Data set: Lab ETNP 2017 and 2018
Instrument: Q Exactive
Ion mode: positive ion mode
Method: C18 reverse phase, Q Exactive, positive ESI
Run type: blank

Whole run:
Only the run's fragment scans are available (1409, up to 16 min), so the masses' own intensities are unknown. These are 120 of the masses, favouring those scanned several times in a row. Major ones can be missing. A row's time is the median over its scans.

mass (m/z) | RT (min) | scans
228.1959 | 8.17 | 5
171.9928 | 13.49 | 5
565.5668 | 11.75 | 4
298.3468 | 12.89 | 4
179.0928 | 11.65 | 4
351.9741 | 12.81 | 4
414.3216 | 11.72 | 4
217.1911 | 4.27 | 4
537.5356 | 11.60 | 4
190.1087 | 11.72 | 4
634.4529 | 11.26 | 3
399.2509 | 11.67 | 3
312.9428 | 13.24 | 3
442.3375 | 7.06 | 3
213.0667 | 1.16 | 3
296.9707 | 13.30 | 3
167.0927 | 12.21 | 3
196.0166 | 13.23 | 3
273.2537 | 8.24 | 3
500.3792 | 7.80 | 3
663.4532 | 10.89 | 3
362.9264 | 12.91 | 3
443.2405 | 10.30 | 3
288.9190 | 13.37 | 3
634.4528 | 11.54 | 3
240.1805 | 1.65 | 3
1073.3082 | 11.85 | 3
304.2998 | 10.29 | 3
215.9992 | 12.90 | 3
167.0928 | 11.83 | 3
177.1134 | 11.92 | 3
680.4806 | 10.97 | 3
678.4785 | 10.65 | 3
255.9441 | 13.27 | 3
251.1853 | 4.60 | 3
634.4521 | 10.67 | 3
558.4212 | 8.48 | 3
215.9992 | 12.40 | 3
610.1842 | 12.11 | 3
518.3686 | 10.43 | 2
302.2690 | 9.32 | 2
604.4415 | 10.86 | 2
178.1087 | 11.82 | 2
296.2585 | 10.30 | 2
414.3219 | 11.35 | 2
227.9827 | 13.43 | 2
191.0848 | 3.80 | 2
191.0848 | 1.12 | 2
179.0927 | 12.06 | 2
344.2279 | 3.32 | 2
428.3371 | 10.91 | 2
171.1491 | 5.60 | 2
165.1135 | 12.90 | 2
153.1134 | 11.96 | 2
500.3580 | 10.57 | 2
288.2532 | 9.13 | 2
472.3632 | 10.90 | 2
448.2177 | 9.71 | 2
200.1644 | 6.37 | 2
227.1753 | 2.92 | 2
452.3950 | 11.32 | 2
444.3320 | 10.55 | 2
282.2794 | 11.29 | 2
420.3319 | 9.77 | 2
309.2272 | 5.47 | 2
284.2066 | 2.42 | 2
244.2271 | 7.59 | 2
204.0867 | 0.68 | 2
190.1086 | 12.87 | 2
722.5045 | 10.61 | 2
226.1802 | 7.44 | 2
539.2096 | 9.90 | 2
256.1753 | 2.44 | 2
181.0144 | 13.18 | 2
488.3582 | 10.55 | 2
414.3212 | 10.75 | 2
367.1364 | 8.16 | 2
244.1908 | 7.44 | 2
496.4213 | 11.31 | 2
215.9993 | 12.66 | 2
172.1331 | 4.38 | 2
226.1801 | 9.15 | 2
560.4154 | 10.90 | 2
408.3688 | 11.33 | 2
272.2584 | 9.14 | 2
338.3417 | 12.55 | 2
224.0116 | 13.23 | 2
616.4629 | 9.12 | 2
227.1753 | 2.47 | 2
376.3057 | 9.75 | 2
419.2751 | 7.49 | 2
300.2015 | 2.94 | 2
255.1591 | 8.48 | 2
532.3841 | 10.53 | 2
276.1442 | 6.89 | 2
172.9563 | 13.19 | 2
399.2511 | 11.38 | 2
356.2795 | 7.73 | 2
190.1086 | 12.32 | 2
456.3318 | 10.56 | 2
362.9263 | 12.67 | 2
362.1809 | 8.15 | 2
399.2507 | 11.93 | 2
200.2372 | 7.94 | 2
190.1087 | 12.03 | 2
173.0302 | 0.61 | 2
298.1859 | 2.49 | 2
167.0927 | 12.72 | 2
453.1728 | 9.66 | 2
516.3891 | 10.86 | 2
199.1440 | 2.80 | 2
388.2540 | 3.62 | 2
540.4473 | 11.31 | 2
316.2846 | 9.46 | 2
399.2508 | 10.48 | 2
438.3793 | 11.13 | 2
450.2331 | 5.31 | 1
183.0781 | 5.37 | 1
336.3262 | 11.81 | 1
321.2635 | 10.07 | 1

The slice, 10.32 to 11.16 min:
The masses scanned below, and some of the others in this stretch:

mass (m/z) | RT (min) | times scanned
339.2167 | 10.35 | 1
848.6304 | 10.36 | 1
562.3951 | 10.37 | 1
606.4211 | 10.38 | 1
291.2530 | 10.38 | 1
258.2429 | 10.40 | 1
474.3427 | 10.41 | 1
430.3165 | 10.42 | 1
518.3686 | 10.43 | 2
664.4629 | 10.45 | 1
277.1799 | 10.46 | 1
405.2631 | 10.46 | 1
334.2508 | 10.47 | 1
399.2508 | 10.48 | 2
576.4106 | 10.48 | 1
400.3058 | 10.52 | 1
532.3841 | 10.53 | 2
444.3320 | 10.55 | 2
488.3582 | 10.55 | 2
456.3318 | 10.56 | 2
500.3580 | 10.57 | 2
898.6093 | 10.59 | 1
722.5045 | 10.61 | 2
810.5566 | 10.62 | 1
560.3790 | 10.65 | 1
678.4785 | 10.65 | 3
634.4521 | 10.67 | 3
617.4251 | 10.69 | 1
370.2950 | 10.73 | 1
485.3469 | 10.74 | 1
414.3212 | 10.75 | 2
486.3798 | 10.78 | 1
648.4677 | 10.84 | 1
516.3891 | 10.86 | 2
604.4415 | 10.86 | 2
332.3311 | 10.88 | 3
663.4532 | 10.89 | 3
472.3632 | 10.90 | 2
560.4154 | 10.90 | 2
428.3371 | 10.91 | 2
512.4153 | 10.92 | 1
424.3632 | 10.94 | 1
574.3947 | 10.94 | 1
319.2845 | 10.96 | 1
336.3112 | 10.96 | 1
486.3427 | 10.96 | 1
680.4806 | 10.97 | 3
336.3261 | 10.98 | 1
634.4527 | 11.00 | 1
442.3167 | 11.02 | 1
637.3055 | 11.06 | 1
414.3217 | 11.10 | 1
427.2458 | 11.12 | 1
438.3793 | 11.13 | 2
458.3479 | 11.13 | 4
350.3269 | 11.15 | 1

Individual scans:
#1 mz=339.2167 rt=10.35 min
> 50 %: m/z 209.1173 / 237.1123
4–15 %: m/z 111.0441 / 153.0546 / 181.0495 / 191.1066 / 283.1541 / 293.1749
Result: The ion is C19H31O5+. Confidence 0.98. Likely class: Carboxylic acids and derivatives.
Peak formulas, by exact mass:
111.0441: C6H7O2+
153.0546: C8H9O3+
181.0495: C9H9O4+
191.1066: C12H15O2+
209.1173: C12H17O3+
237.1123: C13H17O4+
283.1541: C15H23O5+ (C4H8 lost)
293.1749: C17H25O4+ (C2H6O lost)

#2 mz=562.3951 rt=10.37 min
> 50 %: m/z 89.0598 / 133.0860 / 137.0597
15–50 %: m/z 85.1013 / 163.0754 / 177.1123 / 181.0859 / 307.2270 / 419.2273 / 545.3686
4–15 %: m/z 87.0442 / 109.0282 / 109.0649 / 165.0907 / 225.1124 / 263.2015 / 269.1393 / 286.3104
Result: C29H56NO9+; most likely C29H52O9 as [M+NH4]+. No structure assigned. Confidence 1.00. Likely class: Benzene and substituted derivatives.
Peak formulas, by exact mass:
85.1013: C6H13+
87.0442: C4H7O2+
89.0598: C4H9O2+
109.0282: C6H5O2+
109.0649: C7H9O+
133.0860: C6H13O3+
137.0597: C8H9O2+
163.0754: C10H11O2+
165.0907: C10H13O2+
177.1123: C8H17O4+
181.0859: C10H13O3+
225.1124: C12H17O4+
263.2015: C17H27O2+
269.1393: C14H21O5+
286.3104: C18H40NO+
307.2270: C19H31O3+
419.2273: C20H35O9+
545.3686: C29H53O9+ (NH3 lost)

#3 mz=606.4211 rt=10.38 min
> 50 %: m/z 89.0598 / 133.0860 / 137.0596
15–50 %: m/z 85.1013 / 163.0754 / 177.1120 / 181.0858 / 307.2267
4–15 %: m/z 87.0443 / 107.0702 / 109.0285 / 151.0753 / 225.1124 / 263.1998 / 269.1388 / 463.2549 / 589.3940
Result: C31H60NO10+; most likely C31H56O10 as [M+NH4]+. No structure assigned. Confidence 0.98.
Peak formulas, by exact mass:
85.1013: C6H13+
87.0443: C4H7O2+
89.0598: C4H9O2+
107.0702: C4H11O3+
109.0285: C6H5O2+
133.0860: C6H13O3+
137.0596: C8H9O2+
151.0753: C9H11O2+
163.0754: C10H11O2+
177.1120: C8H17O4+
181.0858: C10H13O3+
225.1124: C12H17O4+
263.1998: C17H27O2+
269.1388: C14H21O5+
307.2267: C19H31O3+
463.2549: C22H39O10+
589.3940: C31H57O10+ (NH3 lost)

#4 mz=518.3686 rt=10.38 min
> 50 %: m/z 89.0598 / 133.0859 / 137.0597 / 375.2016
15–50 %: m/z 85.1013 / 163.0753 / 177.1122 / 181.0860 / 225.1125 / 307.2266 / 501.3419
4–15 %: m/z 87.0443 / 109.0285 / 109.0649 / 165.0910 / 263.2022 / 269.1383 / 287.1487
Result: C27H52NO8+; most likely C27H48O8 as [M+NH4]+. No structure assigned. Confidence 1.00.
Peak formulas, by exact mass:
85.1013: C6H13+
87.0443: C4H7O2+
109.0285: C6H5O2+
109.0649: C7H9O+
137.0597: C8H9O2+
163.0753: C10H11O2+
165.0910: C10H13O2+
181.0860: C10H13O3+
225.1125: C12H17O4+
269.1383: C14H21O5+
287.1487: C14H23O6+
375.2016: C18H31O8+
501.3419: C27H49O8+ (NH3 lost)

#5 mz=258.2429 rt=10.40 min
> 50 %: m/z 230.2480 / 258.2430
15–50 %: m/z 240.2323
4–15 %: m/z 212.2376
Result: C15H32NO2+; most likely C15H31NO2 as [M+H]+. No structure assigned. Confidence 0.94.
Peak formulas, by exact mass:
212.2376: C14H30N+ (CH2O2 lost)
230.2480: C14H32NO+ (CO lost)
240.2323: C15H30NO+ (H2O lost)
258.2430: C15H32NO2+ precursor

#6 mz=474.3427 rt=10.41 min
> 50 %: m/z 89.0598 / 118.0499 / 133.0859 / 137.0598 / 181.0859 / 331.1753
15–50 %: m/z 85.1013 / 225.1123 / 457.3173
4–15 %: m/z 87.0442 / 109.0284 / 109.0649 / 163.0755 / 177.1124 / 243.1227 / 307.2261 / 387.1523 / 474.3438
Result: The ion is C25H48NO7+. Confidence 1.00.
Peak formulas, by exact mass:
85.1013: C6H13+
87.0442: C4H7O2+
109.0284: C6H5O2+
109.0649: C7H9O+
137.0598: C8H9O2+
163.0755: C10H11O2+
181.0859: C10H13O3+
225.1123: C12H17O4+
243.1227: C12H19O5+
331.1753: C16H27O7+
457.3173: C25H45O7+ (NH3 lost)
474.3438: C25H48NO7+ precursor

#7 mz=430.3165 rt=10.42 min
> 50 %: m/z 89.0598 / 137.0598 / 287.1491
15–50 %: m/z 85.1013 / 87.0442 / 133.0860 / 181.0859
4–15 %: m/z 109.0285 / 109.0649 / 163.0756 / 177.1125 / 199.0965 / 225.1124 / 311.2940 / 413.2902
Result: C23H44NO6+; most likely C23H40O6 as [M+NH4]+. No structure assigned. Confidence 1.00.
Peak formulas, by exact mass:
85.1013: C6H13+
87.0442: C4H7O2+
109.0285: C6H5O2+
109.0649: C7H9O+
137.0598: C8H9O2+
163.0756: C10H11O2+
181.0859: C10H13O3+
199.0965: C10H15O4+
225.1124: C12H17O4+
287.1491: C14H23O6+
311.2940: C20H39O2+
413.2902: C23H41O6+ (NH3 lost)

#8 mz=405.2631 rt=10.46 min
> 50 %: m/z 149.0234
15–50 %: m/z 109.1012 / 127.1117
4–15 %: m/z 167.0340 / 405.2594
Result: C24H37O5+; most likely C24H36O5 as [M+H]+. No structure assigned. Confidence 0.98. Likely class: Benzene and substituted derivatives.
Peak formulas, by exact mass:
109.1012: C8H13+
127.1117: C8H15O+
149.0234: C8H5O3+
167.0340: C8H7O4+
405.2594: C24H37O5+ precursor
Possible structures for C24H36O5 [M+H]+ (probability):
2-O-octanoyl 1-O-octyl benzene-1,2-dicarboxylate, CCCCCCCCOC(=O)c1ccccc1C(=O)OC(=O)CCCCCCC, p=0.07
CCCCC(CC)COC(=O)c1ccccc1C(=O)OCC(CC)CCC(C)=O (in silico), p=0.05
CCCCCCCCOC(=O)c1ccccc1C(=O)OCCCCCCCC=O (in silico), p=0.03
something else, p=0.85

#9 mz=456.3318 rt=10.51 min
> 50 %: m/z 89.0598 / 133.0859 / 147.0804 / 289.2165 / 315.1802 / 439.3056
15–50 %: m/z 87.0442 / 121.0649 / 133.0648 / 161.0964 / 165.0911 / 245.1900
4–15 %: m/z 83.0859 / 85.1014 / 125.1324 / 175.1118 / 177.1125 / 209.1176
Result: C25H46NO6+; most likely C25H42O6 as [M+NH4]+. No structure assigned. Confidence 0.95. Likely class: Benzene and substituted derivatives.
Peak formulas, by exact mass:
83.0859: C6H11+
85.1014: C6H13+
87.0442: C4H7O2+
121.0649: C8H9O+
125.1324: C9H17+
133.0648: C9H9O+
147.0804: C10H11O+
161.0964: C11H13O+
165.0911: C10H13O2+
175.1118: C12H15O+
209.1176: C12H17O3+
245.1900: C17H25O+
315.1802: C16H27O6+
439.3056: C25H43O6+ (NH3 lost)

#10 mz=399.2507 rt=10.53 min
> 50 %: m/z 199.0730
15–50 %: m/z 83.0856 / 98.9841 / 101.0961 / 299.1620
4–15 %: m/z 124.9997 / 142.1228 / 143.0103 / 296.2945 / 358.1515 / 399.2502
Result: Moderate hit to Tri(butoxyethyl)phosphate, CCCCOCCOP(=O)(OCCOCCCC)OCCOCCCC; C18H39O7P as [M+H]+. The formula is firmer than the structure. Compound class: Organic phosphoric acids and derivatives.
Peak formulas, by exact mass:
83.0856: C6H11+
98.9841: H4O4P+
101.0961: C6H13O+
124.9997: C2H6O4P+
143.0103: C2H8O5P+
199.0730: C6H16O5P+
299.1620: C12H28O6P+
399.2502: C18H40O7P+ precursor

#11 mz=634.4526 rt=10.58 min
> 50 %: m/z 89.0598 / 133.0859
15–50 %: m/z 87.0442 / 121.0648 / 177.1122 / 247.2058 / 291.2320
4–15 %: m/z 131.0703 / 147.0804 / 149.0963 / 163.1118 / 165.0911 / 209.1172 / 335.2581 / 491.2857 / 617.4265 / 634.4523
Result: Level 2: Nonoxynol-9 | C33H60O10 | [M+NH4]+ | CCCCCCCCCc1ccc(OCCOCCOCCOCCOCCOCCOCCOCCOCCO)cc1. Class: Benzenoids / Phenol ethers.
Peak formulas, by exact mass:
87.0442: C4H7O2+
89.0598: C4H9O2+ from *CCOCCO
121.0648: C8H9O+
131.0703: C6H11O3+
133.0859: C6H13O3+ from *CCOCCOCCO
147.0804: C10H11O+
149.0963: C10H13O+
163.1118: C11H15O+
165.0911: C10H13O2+
177.1122: C8H17O4+ from *CCOCCOCCOCCO
209.1172: C12H17O3+
247.2058: C17H27O+ from *CCOc1ccc(CCCCCCCCC)cc1
291.2320: C19H31O2+ from *CCOCCOc1ccc(CCCCCCCCC)cc1
335.2581: C21H35O3+ from *CCOCCOCCOc1ccc(CCCCCCCCC)cc1
491.2857: C24H43O10+ from *c1ccc(OCCOCCOCCOCCOCCOCCOCCOCCOCCO)cc1
617.4265: C33H61O10+ (NH3 lost)
634.4523: C33H64NO10+ precursor

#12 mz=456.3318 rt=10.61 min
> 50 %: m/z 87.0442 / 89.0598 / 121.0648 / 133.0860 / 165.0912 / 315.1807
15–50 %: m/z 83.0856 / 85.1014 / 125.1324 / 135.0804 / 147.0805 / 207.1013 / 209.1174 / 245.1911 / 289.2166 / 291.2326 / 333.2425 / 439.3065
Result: Tentative composition C25H46NO6+. Confidence 0.85.
Peak formulas, by exact mass:
83.0856: C6H11+
85.1014: C6H13+
87.0442: C4H7O2+
121.0648: C8H9O+
125.1324: C9H17+
135.0804: C9H11O+
147.0805: C10H11O+
165.0912: C10H13O2+
207.1013: C12H15O3+
209.1174: C12H17O3+
245.1911: C17H25O+
291.2326: C19H31O2+
315.1807: C16H27O6+
439.3065: C25H43O6+ (NH3 lost)

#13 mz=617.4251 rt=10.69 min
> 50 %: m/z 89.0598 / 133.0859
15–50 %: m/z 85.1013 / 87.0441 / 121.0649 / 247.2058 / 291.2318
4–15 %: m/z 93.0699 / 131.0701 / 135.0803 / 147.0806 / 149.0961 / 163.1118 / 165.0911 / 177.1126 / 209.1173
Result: Comes out with scan 11, and together they fit one molecule, C33H60O10, as [M+NH4]+ there and [M+H]+ here. [M+H]+ of C33H60O10, probably Nonoxynol-9, CCCCCCCCCc1ccc(OCCOCCOCCOCCOCCOCCOCCOCCOCCO)cc1. Confidence 0.73. Likely class: Phenol ethers.
Peak formulas, by exact mass:
85.1013: C6H13+ from *CCCCCC
87.0441: C4H7O2+
89.0598: C4H9O2+ from *CCOCCO
93.0699: C7H9+
121.0649: C8H9O+
131.0701: C6H11O3+
133.0859: C6H13O3+ from *CCOCCOCCO
135.0803: C9H11O+
147.0806: C10H11O+
149.0961: C10H13O+
163.1118: C11H15O+
165.0911: C10H13O2+
177.1126: C8H17O4+ from *CCOCCOCCOCCO
209.1173: C12H17O3+
247.2058: C17H27O+ from *CCOc1ccc(CCCCCCCCC)cc1
291.2318: C19H31O2+ from *CCOCCOc1ccc(CCCCCCCCC)cc1
Possible structures for C33H60O10 [M+H]+ (probability):
Nonoxynol-9, CCCCCCCCCc1ccc(OCCOCCOCCOCCOCCOCCOCCOCCOCCO)cc1, p=0.73
CCC(C)CC(C)(CC)c1ccc(OCCOCCOCCOCCOCCOCCOCCOCCOCCO)cc1, p=0.04
something else, p=0.23

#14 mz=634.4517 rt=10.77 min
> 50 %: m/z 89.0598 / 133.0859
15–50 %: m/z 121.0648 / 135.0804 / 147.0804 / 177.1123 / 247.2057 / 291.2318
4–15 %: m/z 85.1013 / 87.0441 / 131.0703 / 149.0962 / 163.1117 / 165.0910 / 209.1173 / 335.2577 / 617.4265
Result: [M+NH4]+, C33H60O10, C(CCCCCCCC)c1ccc(OCCOCCOCCOCCOCCOCCOCCOCCOCCO)cc1, Nonoxynol-9 [level 2] Regioisomers cannot be ruled out by MS2. (Benzenoids > Phenol ethers).
Peak formulas, by exact mass:
85.1013: C6H13+ from *CCCCCC
87.0441: C4H7O2+
89.0598: C4H9O2+ from *CCOCCO
121.0648: C8H9O+
131.0703: C6H11O3+
133.0859: C6H13O3+ from *CCOCCOCCO
135.0804: C9H11O+
147.0804: C10H11O+
149.0962: C10H13O+
163.1117: C11H15O+
165.0910: C10H13O2+
177.1123: C8H17O4+ from *CCOCCOCCOCCO
209.1173: C12H17O3+
247.2057: C17H27O+ from *CCOc1ccc(CCCCCCCCC)cc1
291.2318: C19H31O2+ from *CCOCCOc1ccc(CCCCCCCCC)cc1
335.2577: C21H35O3+ from *CCOCCOCCOc1ccc(CCCCCCCCC)cc1
617.4265: C33H61O10+ (NH3 lost)

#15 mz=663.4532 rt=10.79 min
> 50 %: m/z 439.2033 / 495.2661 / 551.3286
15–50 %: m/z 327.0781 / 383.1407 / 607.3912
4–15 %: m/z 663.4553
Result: Tris(2,4-di-tert-butylphenyl)phosphate, C42H63O4P, [M+H]+, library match (level 2). SMILES CC(C)(C)c1ccc(OP(=O)(Oc2ccc(C(C)(C)C)cc2C(C)(C)C)Oc2ccc(C(C)(C)C)cc2C(C)(C)C)c(C(C)(C)C)c1. Belongs to Organic acids and derivatives > Organic phosphoric acids and derivatives.
Peak formulas, by exact mass:
383.1407: C22H24O4P+
439.2033: C26H32O4P+
495.2661: C30H40O4P+
551.3286: C34H48O4P+
607.3912: C38H56O4P+ (C4H8 lost)
663.4553: C42H64O4P+ precursor

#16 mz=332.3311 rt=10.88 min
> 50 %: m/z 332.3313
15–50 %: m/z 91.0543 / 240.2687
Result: [M]+ of C23H42N: Benzyl-dimethyl-tetradecylammonium, CCCCCCCCCCCCCC[N+](C)(C)Cc1ccccc1, or an isomer much like it. Confidence 0.99. Likely class: Benzene and substituted derivatives.
Peak formulas, by exact mass:
91.0543: C7H7+
240.2687: C16H34N+ (C7H8 lost)
332.3313: C23H42N+ precursor

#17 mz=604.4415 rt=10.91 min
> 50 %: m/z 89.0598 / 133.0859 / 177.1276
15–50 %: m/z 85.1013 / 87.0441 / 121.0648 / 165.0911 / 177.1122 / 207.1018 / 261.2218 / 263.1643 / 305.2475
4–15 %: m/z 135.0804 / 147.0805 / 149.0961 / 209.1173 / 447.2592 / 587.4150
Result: C32H62NO9+; most likely C32H58O9 as [M+NH4]+. No structure assigned. Confidence 0.98. Likely class: Benzene and substituted derivatives.
Peak formulas, by exact mass:
85.1013: C6H13+
87.0441: C4H7O2+
121.0648: C8H9O+
135.0804: C9H11O+
147.0805: C10H11O+
149.0961: C10H13O+
165.0911: C10H13O2+
177.1276: C12H17O+
207.1018: C12H15O3+
209.1173: C12H17O3+
261.2218: C18H29O+
263.1643: C16H23O3+
305.2475: C20H33O2+
447.2592: C22H39O9+
587.4150: C32H59O9+ (NH3 lost)

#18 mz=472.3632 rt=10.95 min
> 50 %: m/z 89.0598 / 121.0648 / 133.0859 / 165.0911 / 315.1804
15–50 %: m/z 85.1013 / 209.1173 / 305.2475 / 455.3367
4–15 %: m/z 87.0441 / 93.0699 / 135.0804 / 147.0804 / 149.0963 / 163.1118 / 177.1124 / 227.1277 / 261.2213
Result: The ion is C26H50NO6+. Confidence 1.00. Likely class: Benzene and substituted derivatives.
Peak formulas, by exact mass:
85.1013: C6H13+
87.0441: C4H7O2+
93.0699: C7H9+
121.0648: C8H9O+
135.0804: C9H11O+
147.0804: C10H11O+
149.0963: C10H13O+
163.1118: C11H15O+
165.0911: C10H13O2+
209.1173: C12H17O3+
227.1277: C12H19O4+
315.1804: C16H27O6+
455.3367: C26H47O6+ (NH3 lost)

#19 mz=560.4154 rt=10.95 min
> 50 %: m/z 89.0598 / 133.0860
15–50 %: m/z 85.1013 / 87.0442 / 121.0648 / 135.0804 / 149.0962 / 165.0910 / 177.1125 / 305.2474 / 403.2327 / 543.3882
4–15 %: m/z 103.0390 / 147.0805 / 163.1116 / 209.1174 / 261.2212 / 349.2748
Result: C30H58NO8+; most likely C30H54O8 as [M+NH4]+. No structure assigned. Confidence 0.99.
Peak formulas, by exact mass:
85.1013: C6H13+
87.0442: C4H7O2+
103.0390: C4H7O3+
121.0648: C8H9O+
135.0804: C9H11O+
147.0805: C10H11O+
149.0962: C10H13O+
163.1116: C11H15O+
165.0910: C10H13O2+
209.1174: C12H17O3+
261.2212: C18H29O+
305.2474: C20H33O2+
403.2327: C20H35O8+
543.3882: C30H55O8+ (NH3 lost)

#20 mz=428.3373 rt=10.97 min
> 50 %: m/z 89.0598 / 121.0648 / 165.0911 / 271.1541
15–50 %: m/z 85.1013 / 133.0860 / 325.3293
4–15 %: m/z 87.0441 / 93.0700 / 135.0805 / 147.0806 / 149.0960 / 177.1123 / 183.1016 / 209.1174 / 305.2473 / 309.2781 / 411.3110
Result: The ion is C24H46NO5+. Confidence 1.00.
Peak formulas, by exact mass:
85.1013: C6H13+
87.0441: C4H7O2+
93.0700: C7H9+
121.0648: C8H9O+
135.0805: C9H11O+
147.0806: C10H11O+
149.0960: C10H13O+
165.0911: C10H13O2+
183.1016: C10H15O3+
209.1174: C12H17O3+
271.1541: C14H23O5+
309.2781: C20H37O2+
411.3110: C24H43O5+ (NH3 lost)

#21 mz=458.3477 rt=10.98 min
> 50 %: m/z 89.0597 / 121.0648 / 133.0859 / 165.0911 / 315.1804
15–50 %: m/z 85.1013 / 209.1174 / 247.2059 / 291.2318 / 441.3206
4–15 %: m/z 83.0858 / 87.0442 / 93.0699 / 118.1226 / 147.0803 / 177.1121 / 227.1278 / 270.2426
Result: The ion is C25H48NO6+. Confidence 1.00. Likely class: Benzene and substituted derivatives.
Peak formulas, by exact mass:
83.0858: C6H11+
85.1013: C6H13+
87.0442: C4H7O2+
93.0699: C7H9+
121.0648: C8H9O+
147.0803: C10H11O+
165.0911: C10H13O2+
209.1174: C12H17O3+
227.1278: C12H19O4+
247.2059: C17H27O+
270.2426: C16H32NO2+
315.1804: C16H27O6+
441.3206: C25H45O6+ (NH3 lost)

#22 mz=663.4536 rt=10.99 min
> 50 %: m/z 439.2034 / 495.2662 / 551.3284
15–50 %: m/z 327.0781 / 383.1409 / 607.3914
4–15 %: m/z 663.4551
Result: [M+H]+, C42H63O4P, CC(C)(C)c1ccc(OP(=O)(Oc2ccc(C(C)(C)C)cc2C(C)(C)C)Oc2ccc(C(C)(C)C)cc2C(C)(C)C)c(C(C)(C)C)c1, Tris(2,4-di-tert-butylphenyl)phosphate [level 2]. Compound class: Organic phosphoric acids and derivatives.
Peak formulas, by exact mass:
383.1409: C22H24O4P+
439.2034: C26H32O4P+
495.2662: C30H40O4P+
551.3284: C34H48O4P+
607.3914: C38H56O4P+ (C4H8 lost)
663.4551: C42H64O4P+ precursor

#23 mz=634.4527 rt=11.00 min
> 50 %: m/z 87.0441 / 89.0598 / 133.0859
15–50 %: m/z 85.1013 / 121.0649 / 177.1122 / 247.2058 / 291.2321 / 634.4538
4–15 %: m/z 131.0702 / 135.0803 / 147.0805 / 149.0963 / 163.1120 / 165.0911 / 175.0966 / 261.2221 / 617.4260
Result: Neutral formula C33H60O10 ([M+NH4]+); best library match Nonoxynol-9, SMILES CCCCCCCCCc1ccc(OCCOCCOCCOCCOCCOCCOCCOCCOCCO)cc1. Regioisomers cannot be ruled out by MS2. (Benzenoids / Phenol ethers).
Peak formulas, by exact mass:
85.1013: C6H13+ from *CCCCCC
87.0441: C4H7O2+
89.0598: C4H9O2+ from *CCOCCO
121.0649: C8H9O+
131.0702: C6H11O3+
133.0859: C6H13O3+ from *CCOCCOCCO
135.0803: C9H11O+
147.0805: C10H11O+
149.0963: C10H13O+
163.1120: C11H15O+
165.0911: C10H13O2+
175.0966: C8H15O4+
177.1122: C8H17O4+ from *CCOCCOCCOCCO
247.2058: C17H27O+ from *CCOc1ccc(CCCCCCCCC)cc1
291.2321: C19H31O2+ from *CCOCCOc1ccc(CCCCCCCCC)cc1
617.4260: C33H61O10+ (NH3 lost)
634.4538: C33H64NO10+ precursor

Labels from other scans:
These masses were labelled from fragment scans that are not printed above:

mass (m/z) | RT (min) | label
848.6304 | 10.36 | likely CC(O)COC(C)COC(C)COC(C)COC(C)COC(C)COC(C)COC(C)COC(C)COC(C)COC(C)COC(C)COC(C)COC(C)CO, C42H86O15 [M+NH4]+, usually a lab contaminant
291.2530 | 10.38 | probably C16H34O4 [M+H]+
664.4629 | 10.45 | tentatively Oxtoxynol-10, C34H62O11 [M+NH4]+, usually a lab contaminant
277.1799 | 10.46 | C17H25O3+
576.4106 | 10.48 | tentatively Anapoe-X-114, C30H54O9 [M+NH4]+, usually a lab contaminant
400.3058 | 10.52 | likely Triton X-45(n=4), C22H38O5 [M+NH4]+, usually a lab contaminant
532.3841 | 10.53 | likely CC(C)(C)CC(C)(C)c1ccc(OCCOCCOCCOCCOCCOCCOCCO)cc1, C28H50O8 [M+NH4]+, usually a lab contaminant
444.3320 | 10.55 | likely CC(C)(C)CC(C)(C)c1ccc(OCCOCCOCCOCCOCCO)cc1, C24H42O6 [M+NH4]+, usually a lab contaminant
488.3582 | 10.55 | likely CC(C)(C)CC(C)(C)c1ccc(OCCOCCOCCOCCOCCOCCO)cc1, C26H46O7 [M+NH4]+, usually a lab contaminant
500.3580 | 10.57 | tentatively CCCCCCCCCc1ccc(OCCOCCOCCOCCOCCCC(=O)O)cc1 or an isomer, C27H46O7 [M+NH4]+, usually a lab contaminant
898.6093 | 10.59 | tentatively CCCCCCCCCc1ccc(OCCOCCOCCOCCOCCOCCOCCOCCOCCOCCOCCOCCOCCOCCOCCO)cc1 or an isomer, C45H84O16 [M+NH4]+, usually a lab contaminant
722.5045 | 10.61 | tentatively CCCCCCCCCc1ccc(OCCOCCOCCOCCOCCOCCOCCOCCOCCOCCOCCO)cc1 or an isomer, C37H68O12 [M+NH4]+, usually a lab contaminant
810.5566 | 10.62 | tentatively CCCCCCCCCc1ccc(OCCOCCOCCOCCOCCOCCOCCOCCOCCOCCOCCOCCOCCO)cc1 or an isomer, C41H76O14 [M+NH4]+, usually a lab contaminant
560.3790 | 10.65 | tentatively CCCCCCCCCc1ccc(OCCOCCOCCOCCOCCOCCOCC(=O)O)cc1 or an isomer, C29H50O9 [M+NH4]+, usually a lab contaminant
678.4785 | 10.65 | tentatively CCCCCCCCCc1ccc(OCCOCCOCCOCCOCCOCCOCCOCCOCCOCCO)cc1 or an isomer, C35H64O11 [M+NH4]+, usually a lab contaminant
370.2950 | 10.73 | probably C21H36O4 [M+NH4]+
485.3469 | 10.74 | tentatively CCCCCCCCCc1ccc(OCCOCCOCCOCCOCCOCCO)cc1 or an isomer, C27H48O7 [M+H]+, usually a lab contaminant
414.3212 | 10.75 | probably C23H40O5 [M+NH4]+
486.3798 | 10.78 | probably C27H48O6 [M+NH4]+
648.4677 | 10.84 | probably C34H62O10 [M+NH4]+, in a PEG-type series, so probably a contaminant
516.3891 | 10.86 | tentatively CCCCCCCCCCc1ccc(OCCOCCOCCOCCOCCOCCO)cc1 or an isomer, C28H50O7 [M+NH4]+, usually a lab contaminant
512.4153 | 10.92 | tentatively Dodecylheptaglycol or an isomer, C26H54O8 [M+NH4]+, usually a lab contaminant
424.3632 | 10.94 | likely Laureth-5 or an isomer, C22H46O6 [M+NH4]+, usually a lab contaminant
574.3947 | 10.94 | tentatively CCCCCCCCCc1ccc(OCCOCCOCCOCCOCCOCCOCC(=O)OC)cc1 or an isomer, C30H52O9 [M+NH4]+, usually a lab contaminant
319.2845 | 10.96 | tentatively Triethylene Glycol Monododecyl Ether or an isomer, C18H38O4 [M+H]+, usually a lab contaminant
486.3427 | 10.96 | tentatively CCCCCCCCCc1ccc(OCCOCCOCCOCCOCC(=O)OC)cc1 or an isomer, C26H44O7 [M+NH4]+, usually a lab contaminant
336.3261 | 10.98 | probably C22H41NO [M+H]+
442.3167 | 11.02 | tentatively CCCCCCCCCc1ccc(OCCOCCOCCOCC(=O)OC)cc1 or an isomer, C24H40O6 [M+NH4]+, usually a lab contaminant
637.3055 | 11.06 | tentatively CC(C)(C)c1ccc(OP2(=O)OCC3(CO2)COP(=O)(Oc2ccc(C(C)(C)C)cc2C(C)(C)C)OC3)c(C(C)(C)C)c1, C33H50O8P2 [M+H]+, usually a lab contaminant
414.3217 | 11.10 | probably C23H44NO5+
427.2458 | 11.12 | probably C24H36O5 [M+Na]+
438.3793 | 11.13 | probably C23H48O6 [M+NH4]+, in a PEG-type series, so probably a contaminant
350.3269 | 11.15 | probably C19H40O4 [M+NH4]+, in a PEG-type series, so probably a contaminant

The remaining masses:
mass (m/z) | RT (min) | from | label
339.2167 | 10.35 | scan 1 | C19H31O5+
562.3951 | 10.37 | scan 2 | probably C29H52O9 [M+NH4]+, in a PEG-type series, so probably a contaminant
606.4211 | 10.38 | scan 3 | probably C31H56O10 [M+NH4]+, in a PEG-type series, so probably a contaminant
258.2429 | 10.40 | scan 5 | probably C15H31NO2 [M+H]+
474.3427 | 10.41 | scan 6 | C25H48NO7+, in a PEG-type series, so probably a contaminant
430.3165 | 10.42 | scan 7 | probably C23H40O6 [M+NH4]+, in a PEG-type series, so probably a contaminant
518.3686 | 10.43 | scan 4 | probably C27H48O8 [M+NH4]+, in a PEG-type series, so probably a contaminant
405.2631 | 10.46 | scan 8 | probably C24H36O5 [M+H]+
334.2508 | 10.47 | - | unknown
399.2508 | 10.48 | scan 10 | tentatively Tri(butoxyethyl)phosphate or an isomer, C18H39O7P [M+H]+, usually a lab contaminant
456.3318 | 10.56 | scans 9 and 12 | probably C25H42O6 [M+NH4]+
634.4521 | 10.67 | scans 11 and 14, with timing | probably [M+NH4]+ of the molecule that gives 617.4251 (likely Nonoxynol-9), usually a lab contaminant
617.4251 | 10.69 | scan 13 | likely Nonoxynol-9, C33H60O10 [M+H]+, usually a lab contaminant
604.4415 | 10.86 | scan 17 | probably C32H58O9 [M+NH4]+, in a PEG-type series, so probably a contaminant
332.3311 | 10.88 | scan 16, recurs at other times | Benzyl-dimethyl-tetradecylammonium or an isomer, C23H42N [M]+, usually a lab contaminant (perhaps background, or a peak's tail)
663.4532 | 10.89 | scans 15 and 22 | putatively Tris(2,4-di-tert-butylphenyl)phosphate, C42H63O4P [M+H]+, usually a lab contaminant
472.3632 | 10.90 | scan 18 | C26H50NO6+, in a PEG-type series, so probably a contaminant
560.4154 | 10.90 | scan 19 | probably C30H54O8 [M+NH4]+, in a PEG-type series, so probably a contaminant
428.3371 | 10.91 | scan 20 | C24H46NO5+, in a PEG-type series, so probably a contaminant
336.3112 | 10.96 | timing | probably [M+NH4]+ of the molecule that gives 319.2845 (tentatively Triethylene Glycol Monododecyl Ether or an isomer), usually a lab contaminant
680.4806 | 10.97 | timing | probably [M+NH4]+ of the molecule that gives 663.4532 (putatively Tris(2,4-di-tert-butylphenyl)phosphate), usually a lab contaminant
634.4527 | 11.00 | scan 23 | putatively Nonoxynol-9, C33H60O10 [M+NH4]+, usually a lab contaminant
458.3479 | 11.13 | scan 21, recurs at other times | C25H48NO6+ (perhaps background, or a peak's tail)

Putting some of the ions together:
- At 10.69 min, 2 masses probably come from one molecule, likely Nonoxynol-9 (C33H60O10), usually a lab contaminant: 617.4251 [M+H]+ and 634.4521 [M+NH4]+.
- At 10.89 min, 2 masses probably come from one molecule, putatively Tris(2,4-di-tert-butylphenyl)phosphate (C42H63O4P), usually a lab contaminant: 663.4532 [M+H]+ and 680.4806 [M+NH4]+.
- At 10.96 min, 2 masses probably come from one molecule, tentatively Triethylene Glycol Monododecyl Ether or an isomer (C18H38O4), usually a lab contaminant: 319.2845 [M+H]+ and 336.3112 [M+NH4]+.